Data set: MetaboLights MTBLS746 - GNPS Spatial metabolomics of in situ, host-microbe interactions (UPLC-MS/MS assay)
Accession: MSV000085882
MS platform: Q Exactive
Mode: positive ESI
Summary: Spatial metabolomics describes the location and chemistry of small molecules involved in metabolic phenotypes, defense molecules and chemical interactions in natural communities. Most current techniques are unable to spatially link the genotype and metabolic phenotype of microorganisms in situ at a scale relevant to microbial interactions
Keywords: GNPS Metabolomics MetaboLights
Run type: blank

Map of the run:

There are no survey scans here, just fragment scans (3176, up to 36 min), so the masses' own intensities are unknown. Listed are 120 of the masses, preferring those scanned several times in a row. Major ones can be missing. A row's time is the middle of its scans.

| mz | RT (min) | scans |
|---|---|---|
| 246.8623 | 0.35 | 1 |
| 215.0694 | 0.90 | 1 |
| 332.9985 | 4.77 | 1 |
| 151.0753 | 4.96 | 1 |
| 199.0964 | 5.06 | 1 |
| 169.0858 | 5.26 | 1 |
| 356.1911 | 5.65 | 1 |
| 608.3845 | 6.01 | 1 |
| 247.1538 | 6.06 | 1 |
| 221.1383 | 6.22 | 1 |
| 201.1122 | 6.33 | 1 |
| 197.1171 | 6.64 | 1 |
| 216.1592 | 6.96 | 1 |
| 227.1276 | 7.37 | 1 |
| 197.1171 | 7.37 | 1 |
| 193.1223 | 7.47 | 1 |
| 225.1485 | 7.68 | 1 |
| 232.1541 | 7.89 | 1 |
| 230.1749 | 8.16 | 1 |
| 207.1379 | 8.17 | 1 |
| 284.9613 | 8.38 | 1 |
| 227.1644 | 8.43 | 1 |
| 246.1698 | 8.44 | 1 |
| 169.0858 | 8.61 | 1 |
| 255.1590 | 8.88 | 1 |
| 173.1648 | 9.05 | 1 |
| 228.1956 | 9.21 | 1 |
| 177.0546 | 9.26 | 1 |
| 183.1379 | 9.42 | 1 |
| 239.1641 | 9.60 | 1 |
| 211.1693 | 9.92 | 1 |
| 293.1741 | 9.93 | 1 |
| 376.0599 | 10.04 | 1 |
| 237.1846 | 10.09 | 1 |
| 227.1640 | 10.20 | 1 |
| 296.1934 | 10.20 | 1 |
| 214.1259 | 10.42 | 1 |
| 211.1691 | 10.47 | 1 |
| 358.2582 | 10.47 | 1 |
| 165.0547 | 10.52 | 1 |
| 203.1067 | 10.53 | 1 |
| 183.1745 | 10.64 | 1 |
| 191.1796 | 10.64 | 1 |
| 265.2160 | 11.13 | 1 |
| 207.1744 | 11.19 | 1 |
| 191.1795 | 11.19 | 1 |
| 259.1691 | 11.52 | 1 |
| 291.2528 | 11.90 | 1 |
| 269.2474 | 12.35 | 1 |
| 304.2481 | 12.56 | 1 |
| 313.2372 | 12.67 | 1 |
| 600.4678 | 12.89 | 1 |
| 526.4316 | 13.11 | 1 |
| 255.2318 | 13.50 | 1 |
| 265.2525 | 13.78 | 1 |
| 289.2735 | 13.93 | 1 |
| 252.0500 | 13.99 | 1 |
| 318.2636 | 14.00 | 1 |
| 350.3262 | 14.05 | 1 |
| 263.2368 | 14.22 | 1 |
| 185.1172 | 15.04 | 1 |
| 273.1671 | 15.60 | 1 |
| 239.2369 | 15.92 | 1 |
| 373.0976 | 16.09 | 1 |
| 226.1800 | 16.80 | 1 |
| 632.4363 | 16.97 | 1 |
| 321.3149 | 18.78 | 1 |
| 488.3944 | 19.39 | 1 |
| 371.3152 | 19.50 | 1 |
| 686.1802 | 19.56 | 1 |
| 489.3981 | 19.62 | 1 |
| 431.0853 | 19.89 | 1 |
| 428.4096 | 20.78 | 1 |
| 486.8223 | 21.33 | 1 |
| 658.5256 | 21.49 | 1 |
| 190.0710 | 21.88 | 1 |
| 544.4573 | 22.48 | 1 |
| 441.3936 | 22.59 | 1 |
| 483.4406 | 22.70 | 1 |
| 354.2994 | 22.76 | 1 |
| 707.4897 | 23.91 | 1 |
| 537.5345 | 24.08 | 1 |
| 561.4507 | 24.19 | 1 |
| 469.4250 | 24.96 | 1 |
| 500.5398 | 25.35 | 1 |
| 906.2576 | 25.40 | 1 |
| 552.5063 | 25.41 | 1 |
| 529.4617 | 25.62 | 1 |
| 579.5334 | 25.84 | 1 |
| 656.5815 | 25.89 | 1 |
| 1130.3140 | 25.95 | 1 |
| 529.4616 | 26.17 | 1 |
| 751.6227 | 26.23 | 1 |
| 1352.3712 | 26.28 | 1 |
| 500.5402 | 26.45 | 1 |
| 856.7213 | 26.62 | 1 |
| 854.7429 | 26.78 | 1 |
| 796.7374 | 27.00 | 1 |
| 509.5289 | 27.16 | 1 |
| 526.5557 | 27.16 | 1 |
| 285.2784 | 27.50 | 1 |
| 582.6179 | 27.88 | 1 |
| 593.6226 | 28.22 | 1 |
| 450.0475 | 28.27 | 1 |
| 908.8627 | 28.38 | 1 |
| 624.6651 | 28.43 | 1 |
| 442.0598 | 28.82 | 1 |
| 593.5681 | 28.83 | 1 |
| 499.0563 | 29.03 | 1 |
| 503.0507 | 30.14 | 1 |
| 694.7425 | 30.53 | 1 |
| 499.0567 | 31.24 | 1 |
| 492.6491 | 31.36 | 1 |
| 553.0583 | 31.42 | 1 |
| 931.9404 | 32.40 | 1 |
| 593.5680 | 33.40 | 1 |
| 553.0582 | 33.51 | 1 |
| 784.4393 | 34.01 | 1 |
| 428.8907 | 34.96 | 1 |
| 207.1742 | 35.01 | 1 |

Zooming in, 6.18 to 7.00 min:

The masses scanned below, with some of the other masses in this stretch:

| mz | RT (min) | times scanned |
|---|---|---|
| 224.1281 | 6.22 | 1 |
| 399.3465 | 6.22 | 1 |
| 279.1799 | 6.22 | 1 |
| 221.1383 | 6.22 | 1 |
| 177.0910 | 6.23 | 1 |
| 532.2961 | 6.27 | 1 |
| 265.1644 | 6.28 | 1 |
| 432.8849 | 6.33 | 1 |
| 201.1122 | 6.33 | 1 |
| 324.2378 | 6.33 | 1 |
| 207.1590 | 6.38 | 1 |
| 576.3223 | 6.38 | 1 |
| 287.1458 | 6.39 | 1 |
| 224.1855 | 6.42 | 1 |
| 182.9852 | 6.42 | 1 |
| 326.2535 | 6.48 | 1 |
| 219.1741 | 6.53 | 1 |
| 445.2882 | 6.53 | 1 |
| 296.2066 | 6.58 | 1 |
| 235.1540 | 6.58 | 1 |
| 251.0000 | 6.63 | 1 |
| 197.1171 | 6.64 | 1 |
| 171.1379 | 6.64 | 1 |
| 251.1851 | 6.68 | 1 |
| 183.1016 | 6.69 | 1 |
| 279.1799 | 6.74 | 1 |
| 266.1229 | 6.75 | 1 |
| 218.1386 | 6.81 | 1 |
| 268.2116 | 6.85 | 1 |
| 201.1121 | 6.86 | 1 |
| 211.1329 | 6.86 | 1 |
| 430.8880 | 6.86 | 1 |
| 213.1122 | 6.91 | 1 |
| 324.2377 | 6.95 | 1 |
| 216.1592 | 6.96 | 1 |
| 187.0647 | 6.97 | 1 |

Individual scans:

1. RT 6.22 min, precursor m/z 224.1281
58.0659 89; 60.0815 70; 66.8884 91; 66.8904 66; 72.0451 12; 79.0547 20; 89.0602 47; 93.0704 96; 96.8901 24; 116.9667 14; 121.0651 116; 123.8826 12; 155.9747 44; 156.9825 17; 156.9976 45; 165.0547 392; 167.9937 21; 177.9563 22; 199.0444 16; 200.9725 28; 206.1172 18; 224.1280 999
The ion is C12H18NO3+. Estimated probability 1.00.
Peak assignments: 58.0659 C3H8N+ (loss of C9H10O3); 60.0815 C3H10N+ (loss of C9H8O3); 79.0547 C6H7+ (loss of C6H11NO3); 93.0704 C7H9+ (loss of C5H9NO3); 121.0651 C8H9O+ (loss of C4H9NO2); 165.0547 C9H9O3+ (loss of C3H9N); 206.1172 C12H16NO2+ (loss of H2O); 224.1280 C12H18NO3+ precursor

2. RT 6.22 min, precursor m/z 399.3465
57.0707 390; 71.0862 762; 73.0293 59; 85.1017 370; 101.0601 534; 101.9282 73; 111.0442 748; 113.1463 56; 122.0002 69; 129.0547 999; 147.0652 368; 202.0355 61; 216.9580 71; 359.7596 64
C24H47O4+; most likely C24H46O4 as [M+H]+. No structure assigned. Estimated probability 0.99.
Structure candidates for C24H46O4 [M+H]+, most likely first: bis(7-methyloctyl) hexanedioate, CC(C)CCCCCCOC(=O)CCCCC(=O)OCCCCCCC(C)C 0.16; dinonyl hexanedioate, CCCCCCCCCOC(=O)CCCCC(=O)OCCCCCCCCC 0.03; not listed 0.81
Peak assignments: 57.0707 C4H9+; 71.0862 C5H11+; 73.0293 C3H5O2+; 85.1017 C6H13+; 101.0601 C5H9O2+; 111.0442 C6H7O2+; 129.0547 C6H9O3+; 147.0652 C6H11O4+

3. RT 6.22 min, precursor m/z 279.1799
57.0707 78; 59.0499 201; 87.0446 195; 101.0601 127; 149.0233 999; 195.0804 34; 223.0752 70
C13H27O6+; most likely C13H26O6 as [M+H]+. No structure assigned.

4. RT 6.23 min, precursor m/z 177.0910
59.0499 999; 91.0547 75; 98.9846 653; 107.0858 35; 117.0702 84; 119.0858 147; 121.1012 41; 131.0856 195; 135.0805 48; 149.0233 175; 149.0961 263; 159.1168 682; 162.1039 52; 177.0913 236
The ion is C11H13O2+. Estimated probability 1.00.
Structure candidates for C11H12O2 [M+H]+, most likely first: Cinnamyl acetate, CC(=O)OCC=Cc1ccccc1 0.19; not listed 0.81
Peak assignments: 59.0499 C3H7O+ (loss of C8H6O); 91.0547 C7H7+ (loss of C4H6O2); 117.0702 C9H9+ (loss of C2H4O2); 119.0858 C9H11+ (loss of C2H2O2); 121.1012 C9H13+ (loss of C2O2); 131.0856 C10H11+ (loss of CH2O2); 135.0805 C9H11O+ (loss of C2H2O); 149.0961 C10H13O+ (loss of CO); 177.0913 C11H13O2+ precursor

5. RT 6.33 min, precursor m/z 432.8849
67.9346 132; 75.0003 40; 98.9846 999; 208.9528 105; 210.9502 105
Likely inorganic or metal-containing ion. Estimated probability 0.80.

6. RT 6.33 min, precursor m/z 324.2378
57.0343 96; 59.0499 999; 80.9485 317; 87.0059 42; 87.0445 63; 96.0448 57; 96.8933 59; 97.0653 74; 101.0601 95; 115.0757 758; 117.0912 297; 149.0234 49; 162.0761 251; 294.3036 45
The ion is C15H34NO6+. Estimated probability 1.00.
Peak assignments: 57.0343 C3H5O+; 59.0499 C3H7O+; 87.0445 C4H7O2+; 97.0653 C6H9O+; 101.0601 C5H9O2+; 115.0757 C6H11O2+; 117.0912 C6H13O2+; 162.0761 C6H12NO4+

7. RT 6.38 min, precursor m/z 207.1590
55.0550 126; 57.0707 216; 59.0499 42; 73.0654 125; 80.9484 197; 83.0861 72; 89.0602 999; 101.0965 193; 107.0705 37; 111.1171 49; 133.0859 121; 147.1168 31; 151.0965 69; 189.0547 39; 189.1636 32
[M+H]+ of C10H22O4; probably Triethylene glycol monobutyl ether, CCCCOCCOCCOCCO or a near isomer. Estimated probability 0.72.
Structure candidates for C10H22O4 [M+H]+, most likely first: Triethylene glycol monobutyl ether, CCCCOCCOCCOCCO 0.19; not listed 0.81
Peak assignments: 55.0550 C4H7+; 57.0707 C4H9+ (loss of C6H14O4); 59.0499 C3H7O+ (loss of C7H16O3); 73.0654 C4H9O+ (loss of C6H14O3); 83.0861 C6H11+; 89.0602 C4H9O2+ (loss of C6H14O2); 101.0965 C6H13O+ (loss of C4H10O3); 111.1171 C8H15+; 133.0859 C6H13O3+ (loss of C4H10O); 151.0965 C6H15O4+ (loss of C4H8)

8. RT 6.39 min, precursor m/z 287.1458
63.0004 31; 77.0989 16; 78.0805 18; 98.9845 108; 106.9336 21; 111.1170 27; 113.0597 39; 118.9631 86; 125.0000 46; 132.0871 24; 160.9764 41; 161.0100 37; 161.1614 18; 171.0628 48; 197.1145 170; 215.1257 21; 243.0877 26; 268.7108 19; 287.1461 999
Best ion formula, uncertain: C12H24NaO6+. This ion alone may not settle the call. Estimated probability 0.76.
Peak assignments: 111.1170 C8H15+ (loss of C4H9NaO6); 113.0597 C6H9O2+; 171.0628 C6H12NaO4+ (loss of C6H12O2); 197.1145 C9H18NaO3+ (loss of C3H6O3); 215.1257 C9H20NaO4+ (loss of C3H4O2); 287.1461 C12H24NaO6+ precursor

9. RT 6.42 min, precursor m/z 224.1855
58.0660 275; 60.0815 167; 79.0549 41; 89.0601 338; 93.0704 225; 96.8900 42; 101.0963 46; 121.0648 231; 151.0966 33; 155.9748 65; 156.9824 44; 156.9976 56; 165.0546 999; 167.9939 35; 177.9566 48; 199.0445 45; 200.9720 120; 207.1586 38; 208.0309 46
Comes out with scan 7, and together they fit one molecule, C10H22O4, as [M+H]+ there and [M+NH4]+ here. So this ion is probably C10H26NO4+.

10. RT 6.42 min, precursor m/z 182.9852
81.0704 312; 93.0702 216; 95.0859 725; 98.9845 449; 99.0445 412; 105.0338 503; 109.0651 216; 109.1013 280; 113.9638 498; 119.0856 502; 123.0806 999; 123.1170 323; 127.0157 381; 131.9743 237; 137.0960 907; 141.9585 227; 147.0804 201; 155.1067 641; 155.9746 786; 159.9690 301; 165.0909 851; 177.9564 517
Mass differences fit HCN to 155.9746.

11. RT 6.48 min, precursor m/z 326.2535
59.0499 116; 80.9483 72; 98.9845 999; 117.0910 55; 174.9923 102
Small ions: 117.0910 C6H13O2+, 59.0499 C3H7O+.

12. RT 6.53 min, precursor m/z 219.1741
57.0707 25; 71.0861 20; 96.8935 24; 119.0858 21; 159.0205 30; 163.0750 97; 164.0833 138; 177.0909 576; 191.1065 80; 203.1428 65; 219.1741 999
The ion is C15H23O+.

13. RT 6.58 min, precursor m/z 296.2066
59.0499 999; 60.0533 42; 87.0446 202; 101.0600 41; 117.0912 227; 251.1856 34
C13H30NO6+; most likely C13H26O6 as [M+NH4]+. No structure assigned. Estimated probability 0.80.
Structure candidates for C13H26O6 [M+NH4]+, most likely first: CC(COC(C)COC(C)COC(C)CO)OC=O (in silico) 0.07; O=COCCCOCCCOCCCOCCCO (in silico) 0.05; CC(O)COC(C)COC(C)COC(C)COC=O (in silico) 0.05; not listed 0.83
Peak assignments: 59.0499 C3H7O+; 87.0446 C4H7O2+; 101.0600 C5H9O2+; 117.0912 C6H13O2+ (loss of C7H17NO4)

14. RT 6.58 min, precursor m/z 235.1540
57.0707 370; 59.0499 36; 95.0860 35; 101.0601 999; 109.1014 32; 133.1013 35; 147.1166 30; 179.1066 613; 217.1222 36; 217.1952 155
Best ion formula, uncertain: C11H23O5+. Estimated probability 0.73.
Peak assignments: 57.0707 C4H9+ (loss of C7H14O5); 101.0601 C5H9O2+ (loss of C6H14O3)

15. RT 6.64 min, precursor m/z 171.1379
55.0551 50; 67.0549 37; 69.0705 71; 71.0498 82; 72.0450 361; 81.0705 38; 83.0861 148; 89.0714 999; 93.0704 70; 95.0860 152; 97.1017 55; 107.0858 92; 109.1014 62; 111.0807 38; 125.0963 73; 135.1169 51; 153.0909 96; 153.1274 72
C10H19O2+; most likely C10H18O2 as [M+H]+. No structure assigned.

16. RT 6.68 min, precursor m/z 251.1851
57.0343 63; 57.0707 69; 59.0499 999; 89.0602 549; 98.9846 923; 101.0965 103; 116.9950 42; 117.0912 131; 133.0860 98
C12H27O5+; most likely C12H26O5 as [M+H]+. No structure assigned. Estimated probability 0.95.
Structure candidates for C12H26O5 [M+H]+, most likely first: Tetrapropylene glycol, CC(O)COC(C)COC(C)COC(C)CO 0.46; 3-[3-[3-(3-hydroxypropoxy)propoxy]propoxy]propan-1-ol, OCCCOCCCOCCCOCCCO 0.10; CC(O)COCC(C)OC(C)COCC(C)O 0.06; CC(O)COC(C)COCC(C)OCC(C)O 0.06; 1-[2-[2-(2-hydroxypropoxy)propoxy]propoxy]propan-2-ol, CC(O)COCC(C)OCC(C)OCC(C)O 0.06; not listed 0.26
Peak assignments: 57.0343 C3H5O+; 57.0707 C4H9+ (loss of C8H18O5); 59.0499 C3H7O+ (loss of C9H20O4); 89.0602 C4H9O2+ (loss of C8H18O3); 101.0965 C6H13O+ (loss of C6H14O4); 117.0912 C6H13O2+ (loss of C6H14O3); 133.0860 C6H13O3+ (loss of C6H14O2)

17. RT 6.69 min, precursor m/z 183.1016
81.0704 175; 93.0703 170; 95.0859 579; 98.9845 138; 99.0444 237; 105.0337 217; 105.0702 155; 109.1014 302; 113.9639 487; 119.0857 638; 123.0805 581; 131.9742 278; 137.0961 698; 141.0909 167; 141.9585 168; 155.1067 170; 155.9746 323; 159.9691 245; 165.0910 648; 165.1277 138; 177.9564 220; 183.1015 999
C10H15O3+; most likely C10H14O3 as [M+H]+. No structure assigned. Estimated probability 0.76.
Peak assignments: 81.0704 C6H9+ (loss of C4H6O3); 93.0703 C7H9+ (loss of C3H6O3); 95.0859 C7H11+ (loss of C3H4O3); 99.0444 C5H7O2+ (loss of C5H8O); 105.0337 C7H5O+; 105.0702 C8H9+ (loss of C2H6O3); 109.1014 C8H13+ (loss of C2H2O3); 119.0857 C9H11+ (loss of CH2O2 + H2O); 123.0805 C8H11O+ (loss of C2H4O2); 137.0961 C9H13O+ (loss of CH2O2); 141.0909 C8H13O2+ (loss of C2H2O); 155.1067 C9H15O2+ (loss of CO); 165.0910 C10H13O2+ (loss of H2O); 183.1015 C10H15O3+ precursor

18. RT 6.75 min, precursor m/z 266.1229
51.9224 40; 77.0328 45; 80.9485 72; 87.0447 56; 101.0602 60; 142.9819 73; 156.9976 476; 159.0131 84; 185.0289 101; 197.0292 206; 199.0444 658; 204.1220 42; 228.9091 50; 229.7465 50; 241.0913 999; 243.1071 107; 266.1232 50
Small ions: 101.0602 C5H9O2+, 87.0447 C4H7O2+.

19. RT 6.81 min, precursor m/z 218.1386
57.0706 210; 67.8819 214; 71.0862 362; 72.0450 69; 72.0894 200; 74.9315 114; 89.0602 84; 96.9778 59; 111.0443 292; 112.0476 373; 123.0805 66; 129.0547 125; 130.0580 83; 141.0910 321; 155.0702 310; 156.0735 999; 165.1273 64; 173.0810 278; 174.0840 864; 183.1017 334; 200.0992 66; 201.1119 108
Best ion formula, uncertain: C10H20NO4+. The call may need more than this one scan.

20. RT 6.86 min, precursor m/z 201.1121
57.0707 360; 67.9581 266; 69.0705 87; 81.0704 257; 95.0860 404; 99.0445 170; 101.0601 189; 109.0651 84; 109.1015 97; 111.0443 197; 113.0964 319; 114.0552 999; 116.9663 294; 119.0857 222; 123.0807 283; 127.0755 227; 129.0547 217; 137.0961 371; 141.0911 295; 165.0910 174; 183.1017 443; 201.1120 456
The ion is C10H17O4+. This ion alone may not settle the call. Estimated probability 0.93.
Peak assignments: 57.0707 C4H9+ (loss of C6H8O4); 69.0705 C5H9+ (loss of C5H8O4); 81.0704 C6H9+ (loss of C4H8O4); 95.0860 C7H11+ (loss of C3H6O4); 99.0445 C5H7O2+ (loss of C5H10O2); 101.0601 C5H9O2+ (loss of C5H8O2); 109.0651 C7H9O+ (loss of C3H8O3); 109.1015 C8H13+ (loss of C2H4O4); 111.0443 C6H7O2+ (loss of C4H10O2); 113.0964 C7H13O+ (loss of C3H4O3); 119.0857 C9H11+; 123.0807 C8H11O+ (loss of C2H6O3); 127.0755 C7H11O2+ (loss of C3H6O2); 129.0547 C6H9O3+ (loss of C4H8O); 137.0961 C9H13O+ (loss of CH2O2 + H2O); 141.0911 C8H13O2+ (loss of C2H4O2); 165.0910 C10H13O2+ (loss of 2 H2O); 183.1017 C10H15O3+ (loss of H2O); 201.1120 C10H17O4+ precursor

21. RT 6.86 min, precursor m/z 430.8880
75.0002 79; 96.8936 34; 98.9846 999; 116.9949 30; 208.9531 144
Likely inorganic or metal-containing ion. Estimated probability 0.80.

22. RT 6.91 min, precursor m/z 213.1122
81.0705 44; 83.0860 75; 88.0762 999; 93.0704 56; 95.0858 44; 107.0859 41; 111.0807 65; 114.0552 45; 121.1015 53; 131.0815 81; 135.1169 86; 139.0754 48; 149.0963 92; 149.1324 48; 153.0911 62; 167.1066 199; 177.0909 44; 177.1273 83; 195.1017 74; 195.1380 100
C11H17O4+; most likely C11H16O4 as [M+H]+. No structure assigned. Much of the strong signal is not assigned to this ion.

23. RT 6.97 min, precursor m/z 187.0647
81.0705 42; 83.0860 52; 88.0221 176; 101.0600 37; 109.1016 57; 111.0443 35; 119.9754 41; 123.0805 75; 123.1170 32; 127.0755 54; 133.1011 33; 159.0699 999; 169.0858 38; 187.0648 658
Formula candidates: C6H11N4OS+ 0.22. Mass differences fit CO to 159.0699. Small ions: 127.0755 C7H11O2+, 109.1016 C8H13+, 83.0860 C6H11+.

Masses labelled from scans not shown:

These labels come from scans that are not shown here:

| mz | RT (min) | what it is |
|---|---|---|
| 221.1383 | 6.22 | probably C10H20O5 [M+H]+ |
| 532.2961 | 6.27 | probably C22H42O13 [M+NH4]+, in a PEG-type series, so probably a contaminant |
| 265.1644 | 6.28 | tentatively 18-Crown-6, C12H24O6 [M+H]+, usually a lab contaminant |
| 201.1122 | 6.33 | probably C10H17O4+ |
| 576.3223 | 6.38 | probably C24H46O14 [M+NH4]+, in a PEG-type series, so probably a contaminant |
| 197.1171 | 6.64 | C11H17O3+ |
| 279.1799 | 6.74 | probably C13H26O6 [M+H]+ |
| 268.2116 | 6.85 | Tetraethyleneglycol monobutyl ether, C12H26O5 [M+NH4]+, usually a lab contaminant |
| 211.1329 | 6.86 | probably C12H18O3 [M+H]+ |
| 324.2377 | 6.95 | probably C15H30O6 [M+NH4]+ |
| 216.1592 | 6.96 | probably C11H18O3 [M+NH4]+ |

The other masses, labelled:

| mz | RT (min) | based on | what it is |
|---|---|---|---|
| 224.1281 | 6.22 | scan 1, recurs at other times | C12H18NO3+ (perhaps background, or a peak's tail) |
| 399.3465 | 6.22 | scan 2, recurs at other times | probably C24H46O4 [M+H]+ (perhaps background, or a peak's tail) |
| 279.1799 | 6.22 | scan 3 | probably C13H26O6 [M+H]+ |
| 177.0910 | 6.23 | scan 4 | C11H13O2+ |
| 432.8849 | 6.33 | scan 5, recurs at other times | probably an inorganic or metal-containing ion (perhaps background, or a peak's tail) |
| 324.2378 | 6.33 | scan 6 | C15H34NO6+ |
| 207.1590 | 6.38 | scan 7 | likely Triethylene glycol monobutyl ether or an isomer, C10H22O4 [M+H]+, usually a lab contaminant |
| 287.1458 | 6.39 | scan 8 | tentatively C12H24NaO6+ |
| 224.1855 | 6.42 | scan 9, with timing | probably [M+NH4]+ of the molecule that gives 207.1590 (likely Triethylene glycol monobutyl ether or an isomer), usually a lab contaminant |
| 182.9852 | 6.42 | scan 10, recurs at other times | unassigned (perhaps background, or a peak's tail) |
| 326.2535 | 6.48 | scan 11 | unassigned |
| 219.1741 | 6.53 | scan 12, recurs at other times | probably C15H23O+ (perhaps background, or a peak's tail) |
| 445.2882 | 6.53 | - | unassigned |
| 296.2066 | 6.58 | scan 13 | probably C13H26O6 [M+NH4]+ |
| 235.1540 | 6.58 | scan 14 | tentatively C11H23O5+ |
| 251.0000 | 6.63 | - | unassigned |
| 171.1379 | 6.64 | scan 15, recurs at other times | probably C10H18O2 [M+H]+ (perhaps background, or a peak's tail) |
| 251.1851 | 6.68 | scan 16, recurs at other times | probably C12H26O5 [M+H]+ (perhaps background, or a peak's tail) |
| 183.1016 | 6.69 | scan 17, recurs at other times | probably C10H14O3 [M+H]+ (perhaps background, or a peak's tail) |
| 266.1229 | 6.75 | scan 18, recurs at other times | unassigned (perhaps background, or a peak's tail) |
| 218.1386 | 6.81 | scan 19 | tentatively C10H20NO4+ |
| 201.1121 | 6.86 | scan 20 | probably C10H17O4+ |
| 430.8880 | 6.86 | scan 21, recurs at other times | probably an inorganic or metal-containing ion (perhaps background, or a peak's tail) |
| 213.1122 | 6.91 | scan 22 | probably C11H16O4 [M+H]+ (the spectrum may be mixed) |
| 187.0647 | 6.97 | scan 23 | unassigned |

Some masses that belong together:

- At 6.38 min, 2 masses probably come from one molecule, likely Triethylene glycol monobutyl ether or an isomer (C10H22O4), usually a lab contaminant: 207.1590 [M+H]+ and 224.1855 [M+NH4]+.